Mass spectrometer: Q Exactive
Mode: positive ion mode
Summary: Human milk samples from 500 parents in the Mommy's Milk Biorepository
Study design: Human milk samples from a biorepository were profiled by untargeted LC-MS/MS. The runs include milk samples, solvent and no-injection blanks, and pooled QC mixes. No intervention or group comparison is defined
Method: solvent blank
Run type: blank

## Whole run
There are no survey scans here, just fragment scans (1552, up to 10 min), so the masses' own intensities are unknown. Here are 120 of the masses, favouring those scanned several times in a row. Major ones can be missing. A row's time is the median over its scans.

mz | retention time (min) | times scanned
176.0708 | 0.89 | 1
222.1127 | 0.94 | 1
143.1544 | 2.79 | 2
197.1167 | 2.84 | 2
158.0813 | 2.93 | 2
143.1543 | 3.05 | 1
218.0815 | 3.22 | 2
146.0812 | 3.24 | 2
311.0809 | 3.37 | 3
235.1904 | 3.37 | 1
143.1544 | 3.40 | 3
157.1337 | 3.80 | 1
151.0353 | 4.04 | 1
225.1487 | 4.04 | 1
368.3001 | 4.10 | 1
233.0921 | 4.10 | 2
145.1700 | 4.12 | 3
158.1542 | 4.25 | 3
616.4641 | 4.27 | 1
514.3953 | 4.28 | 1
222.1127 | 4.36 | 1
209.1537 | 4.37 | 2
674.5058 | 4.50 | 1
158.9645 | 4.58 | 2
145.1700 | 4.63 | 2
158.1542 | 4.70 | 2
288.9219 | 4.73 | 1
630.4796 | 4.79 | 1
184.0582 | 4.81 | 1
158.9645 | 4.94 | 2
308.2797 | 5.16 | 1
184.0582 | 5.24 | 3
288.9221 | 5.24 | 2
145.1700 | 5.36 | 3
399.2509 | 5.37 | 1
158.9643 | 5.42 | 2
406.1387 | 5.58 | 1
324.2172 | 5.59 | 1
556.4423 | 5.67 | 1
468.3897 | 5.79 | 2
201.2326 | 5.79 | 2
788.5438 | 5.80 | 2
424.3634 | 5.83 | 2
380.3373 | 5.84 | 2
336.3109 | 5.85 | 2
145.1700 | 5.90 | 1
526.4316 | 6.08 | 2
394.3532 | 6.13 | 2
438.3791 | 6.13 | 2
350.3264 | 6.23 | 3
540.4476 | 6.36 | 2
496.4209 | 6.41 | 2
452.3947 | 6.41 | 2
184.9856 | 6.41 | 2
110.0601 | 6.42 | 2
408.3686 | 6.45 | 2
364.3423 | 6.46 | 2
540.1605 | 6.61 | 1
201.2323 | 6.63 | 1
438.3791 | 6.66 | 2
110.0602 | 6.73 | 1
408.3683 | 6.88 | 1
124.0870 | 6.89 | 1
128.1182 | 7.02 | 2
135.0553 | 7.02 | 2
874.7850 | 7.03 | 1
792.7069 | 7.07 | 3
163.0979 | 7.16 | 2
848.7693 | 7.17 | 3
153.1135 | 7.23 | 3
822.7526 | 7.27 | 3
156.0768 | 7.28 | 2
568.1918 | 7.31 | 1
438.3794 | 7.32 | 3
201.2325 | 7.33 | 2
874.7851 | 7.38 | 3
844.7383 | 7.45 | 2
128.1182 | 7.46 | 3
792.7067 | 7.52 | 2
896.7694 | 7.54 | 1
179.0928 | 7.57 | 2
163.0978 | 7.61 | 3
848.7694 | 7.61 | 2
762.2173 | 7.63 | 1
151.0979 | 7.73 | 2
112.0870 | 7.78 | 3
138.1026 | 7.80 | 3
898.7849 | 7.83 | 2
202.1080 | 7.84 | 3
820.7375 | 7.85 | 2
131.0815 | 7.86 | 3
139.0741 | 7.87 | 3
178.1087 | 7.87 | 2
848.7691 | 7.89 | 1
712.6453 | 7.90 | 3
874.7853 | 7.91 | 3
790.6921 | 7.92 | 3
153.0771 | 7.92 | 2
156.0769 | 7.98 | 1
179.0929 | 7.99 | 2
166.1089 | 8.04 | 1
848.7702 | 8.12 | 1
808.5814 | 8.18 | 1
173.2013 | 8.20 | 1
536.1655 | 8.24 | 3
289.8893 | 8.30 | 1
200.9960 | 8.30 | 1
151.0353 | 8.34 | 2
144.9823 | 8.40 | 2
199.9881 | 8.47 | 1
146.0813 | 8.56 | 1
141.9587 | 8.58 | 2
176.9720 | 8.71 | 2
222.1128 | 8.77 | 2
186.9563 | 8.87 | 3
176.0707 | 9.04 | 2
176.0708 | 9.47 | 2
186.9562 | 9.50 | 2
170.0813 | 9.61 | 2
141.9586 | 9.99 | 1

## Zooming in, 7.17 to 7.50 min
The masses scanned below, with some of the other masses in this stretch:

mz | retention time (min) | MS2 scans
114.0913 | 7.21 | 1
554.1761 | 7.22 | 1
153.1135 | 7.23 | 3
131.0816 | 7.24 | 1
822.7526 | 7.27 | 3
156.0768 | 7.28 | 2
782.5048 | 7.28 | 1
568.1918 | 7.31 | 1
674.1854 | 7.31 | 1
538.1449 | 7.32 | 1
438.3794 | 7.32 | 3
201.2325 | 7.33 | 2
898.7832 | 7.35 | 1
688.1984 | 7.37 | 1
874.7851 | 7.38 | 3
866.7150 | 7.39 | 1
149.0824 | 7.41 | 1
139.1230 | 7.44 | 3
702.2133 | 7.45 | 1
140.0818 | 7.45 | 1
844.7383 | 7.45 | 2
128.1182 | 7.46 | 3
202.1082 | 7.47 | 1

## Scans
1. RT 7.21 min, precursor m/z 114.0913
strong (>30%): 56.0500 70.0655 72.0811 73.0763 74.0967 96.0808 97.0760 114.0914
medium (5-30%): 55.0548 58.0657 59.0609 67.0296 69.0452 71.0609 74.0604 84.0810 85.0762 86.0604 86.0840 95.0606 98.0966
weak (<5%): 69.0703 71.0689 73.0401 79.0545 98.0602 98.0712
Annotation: Likely formula C6H11NO ([M+H]+, ion C6H12NO+). Confidence 0.74.
Assigned peaks:
  55.0548: C4H7+ (loss of C2H5NO)
  56.0500: C3H6N+ (loss of C3H6O)
  58.0657: C3H8N+ (loss of C3H4O)
  70.0655: C4H8N+ (loss of C2H4O)
  72.0811: C4H10N+ (loss of C2H2O)
  74.0604: C3H8NO+ (loss of C3H4)
  84.0810: C5H10N+ (loss of CH2O)
  86.0604: C4H8NO+ (loss of C2H4)
  96.0808: C6H10N+ (loss of H2O)
  114.0914: precursor

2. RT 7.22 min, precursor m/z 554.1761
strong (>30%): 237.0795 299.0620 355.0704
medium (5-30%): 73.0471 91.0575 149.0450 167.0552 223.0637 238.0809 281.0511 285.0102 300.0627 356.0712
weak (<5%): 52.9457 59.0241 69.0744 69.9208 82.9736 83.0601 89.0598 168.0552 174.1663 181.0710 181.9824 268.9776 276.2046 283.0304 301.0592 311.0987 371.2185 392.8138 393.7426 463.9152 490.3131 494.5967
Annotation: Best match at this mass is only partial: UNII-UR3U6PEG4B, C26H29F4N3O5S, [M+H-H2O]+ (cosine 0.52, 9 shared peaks).

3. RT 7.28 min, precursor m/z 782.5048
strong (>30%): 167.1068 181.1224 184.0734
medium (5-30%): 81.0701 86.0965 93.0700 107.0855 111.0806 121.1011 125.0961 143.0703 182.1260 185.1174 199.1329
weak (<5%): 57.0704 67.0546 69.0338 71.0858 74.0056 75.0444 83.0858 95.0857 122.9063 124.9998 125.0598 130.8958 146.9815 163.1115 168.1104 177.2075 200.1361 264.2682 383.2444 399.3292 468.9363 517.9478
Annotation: By mass alone: 143.0703 C7H11O3+, 125.0961 C8H13O+, 121.1011 C9H13+, 111.0806 C7H11O+, 107.0855 C8H11+, 93.0700 C7H9+, 86.0965 C5H12N+, 81.0701 C6H9+.

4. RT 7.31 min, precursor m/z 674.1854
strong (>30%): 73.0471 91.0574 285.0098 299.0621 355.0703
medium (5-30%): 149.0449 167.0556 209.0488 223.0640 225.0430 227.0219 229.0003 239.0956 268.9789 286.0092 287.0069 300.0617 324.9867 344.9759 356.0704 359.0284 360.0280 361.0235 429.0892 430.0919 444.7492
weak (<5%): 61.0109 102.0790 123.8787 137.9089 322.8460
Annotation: Reads as siloxane background ion. Confidence 0.95.

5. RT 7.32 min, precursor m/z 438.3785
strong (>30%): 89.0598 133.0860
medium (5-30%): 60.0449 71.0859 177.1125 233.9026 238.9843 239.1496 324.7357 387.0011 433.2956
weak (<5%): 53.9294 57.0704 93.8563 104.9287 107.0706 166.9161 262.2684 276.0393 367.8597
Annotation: Likely formula C23H48O6 ([M+NH4]+, ion C23H52NO6+). Confidence 0.90. Likely class: Organooxygen compounds.
Structure candidates for C23H48O6 [M+NH4]+, most likely first:
  0.19 2-[2-[2-[2-(2-tridecoxyethoxy)ethoxy]ethoxy]ethoxy]ethanol, CCCCCCCCCCCCCOCCOCCOCCOCCOCCO
  0.13 CCCCCCCCCCCC(C)OCCOCCOCCOCCOCCO (in silico)
  0.68 none of these
Assigned peaks:
  57.0704: C4H9+
  71.0859: C5H11+
  107.0706: C4H11O3+
  239.1496: C10H23O6+

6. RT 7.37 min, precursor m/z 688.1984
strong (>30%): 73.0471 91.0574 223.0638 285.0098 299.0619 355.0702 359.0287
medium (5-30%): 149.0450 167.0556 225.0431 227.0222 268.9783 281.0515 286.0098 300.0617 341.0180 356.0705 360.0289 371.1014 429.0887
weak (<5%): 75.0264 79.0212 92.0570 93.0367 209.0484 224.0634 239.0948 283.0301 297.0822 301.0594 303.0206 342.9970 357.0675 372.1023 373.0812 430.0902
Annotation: Reads as siloxane background ion. Confidence 0.95.

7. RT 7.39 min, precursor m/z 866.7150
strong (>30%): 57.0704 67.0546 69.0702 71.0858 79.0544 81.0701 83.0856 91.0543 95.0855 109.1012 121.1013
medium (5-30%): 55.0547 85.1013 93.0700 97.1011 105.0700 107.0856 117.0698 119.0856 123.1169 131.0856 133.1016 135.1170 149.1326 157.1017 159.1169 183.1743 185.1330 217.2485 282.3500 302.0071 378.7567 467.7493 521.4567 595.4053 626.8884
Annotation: By mass alone: 159.1169 C12H15+, 157.1017 C12H13+, 149.1326 C11H17+, 135.1170 C10H15+, 133.1016 C10H13+, 131.0856 C10H11+, 123.1169 C9H15+, 121.1013 C9H13+, 119.0856 C9H11+, 117.0698 C9H9+, 109.1012 C8H13+, 107.0856 C8H11+, 105.0700 C8H9+, 97.1011 C7H13+, 95.0855 C7H11+, 93.0700 C7H9+, 91.0543 C7H7+, 85.1013 C6H13+, 83.0856 C6H11+, 81.0701 C6H9+, 79.0544 C6H7+, 71.0858 C5H11+, 69.0702 C5H9+, 67.0546 C5H7+, 57.0704 C4H9+, 55.0547 C4H7+. Possible markers: 91.0543 (benzyl or tropylium).

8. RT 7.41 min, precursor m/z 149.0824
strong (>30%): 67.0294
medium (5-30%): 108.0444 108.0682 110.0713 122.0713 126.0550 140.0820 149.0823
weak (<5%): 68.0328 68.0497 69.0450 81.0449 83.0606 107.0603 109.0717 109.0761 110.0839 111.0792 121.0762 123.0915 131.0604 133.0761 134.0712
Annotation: Likely formula C7H8N4 ([M+H]+, ion C7H9N4+). Confidence 0.86.
Structure candidates for C7H8N4 [M+H]+, most likely first:
  0.14 (2,6-dimethylpyrimidin-4-yl)cyanamide, Cc1cc(NC#N)nc(C)n1
  0.10 5,7-dimethyl-[1,2,4]triazolo[1,5-a]pyrimidine, Cc1cc(C)n2ncnc2n1
  0.05 5,7-dimethyl-[1,2,4]triazolo[4,3-c]pyrimidine, Cc1cc2nncn2c(C)n1
  0.03 5,7-Dimethyl-[1,2,4]triazolo[4,3-a]pyrimidine, Cc1cc(C)n2cnnc2n1
  0.68 none of these
Assigned peaks:
  67.0294: C3H3N2+ (loss of C4H6N2)
  68.0497: C4H6N+ (loss of C3H3N3)
  107.0603: C6H7N2+ (loss of CH2N2)
  108.0682: C6H8N2+•
  109.0761: C6H9N2+ (loss of CN2)
  110.0713: C5H8N3+ (loss of C2HN)
  122.0713: C6H8N3+ (loss of HCN)
  149.0823: precursor

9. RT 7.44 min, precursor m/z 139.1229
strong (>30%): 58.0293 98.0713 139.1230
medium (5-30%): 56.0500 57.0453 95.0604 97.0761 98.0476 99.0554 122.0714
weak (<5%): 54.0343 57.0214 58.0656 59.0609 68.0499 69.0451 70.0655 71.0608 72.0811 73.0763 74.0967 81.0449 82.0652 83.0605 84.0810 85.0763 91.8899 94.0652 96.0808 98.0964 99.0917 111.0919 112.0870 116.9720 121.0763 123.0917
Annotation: Tentative composition C8H15N2+. The call may need more than this one scan.

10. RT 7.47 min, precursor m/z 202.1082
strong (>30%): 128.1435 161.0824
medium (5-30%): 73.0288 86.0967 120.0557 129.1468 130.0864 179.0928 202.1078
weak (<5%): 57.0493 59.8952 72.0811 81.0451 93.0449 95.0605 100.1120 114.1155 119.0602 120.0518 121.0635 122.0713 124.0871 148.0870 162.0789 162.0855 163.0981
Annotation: Tentative composition C9H16NO4+. This scan alone may not settle the call.

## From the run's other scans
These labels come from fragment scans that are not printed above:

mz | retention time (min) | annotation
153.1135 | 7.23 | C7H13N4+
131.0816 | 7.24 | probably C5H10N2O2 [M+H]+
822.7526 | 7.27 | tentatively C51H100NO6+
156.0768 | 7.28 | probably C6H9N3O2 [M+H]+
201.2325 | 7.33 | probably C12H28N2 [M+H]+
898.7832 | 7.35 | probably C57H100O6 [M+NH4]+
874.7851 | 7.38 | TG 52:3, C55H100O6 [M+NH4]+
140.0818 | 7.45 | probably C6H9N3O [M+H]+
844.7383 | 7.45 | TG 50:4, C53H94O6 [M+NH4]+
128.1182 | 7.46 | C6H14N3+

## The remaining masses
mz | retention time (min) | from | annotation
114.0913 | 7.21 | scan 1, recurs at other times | probably C6H11NO [M+H]+ (perhaps background, or a peak's tail)
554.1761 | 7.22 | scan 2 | unlabelled
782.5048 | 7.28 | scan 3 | unlabelled
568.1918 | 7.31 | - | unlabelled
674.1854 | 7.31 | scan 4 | probably a siloxane background ion
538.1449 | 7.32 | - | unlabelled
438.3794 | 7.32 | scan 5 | probably C23H48O6 [M+NH4]+
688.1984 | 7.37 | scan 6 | probably a siloxane background ion
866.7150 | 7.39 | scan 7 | unlabelled
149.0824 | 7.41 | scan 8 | probably C7H8N4 [M+H]+
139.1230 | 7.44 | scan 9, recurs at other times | tentatively C8H15N2+ (perhaps background, or a peak's tail)
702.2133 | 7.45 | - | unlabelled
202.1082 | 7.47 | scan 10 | tentatively C9H16NO4+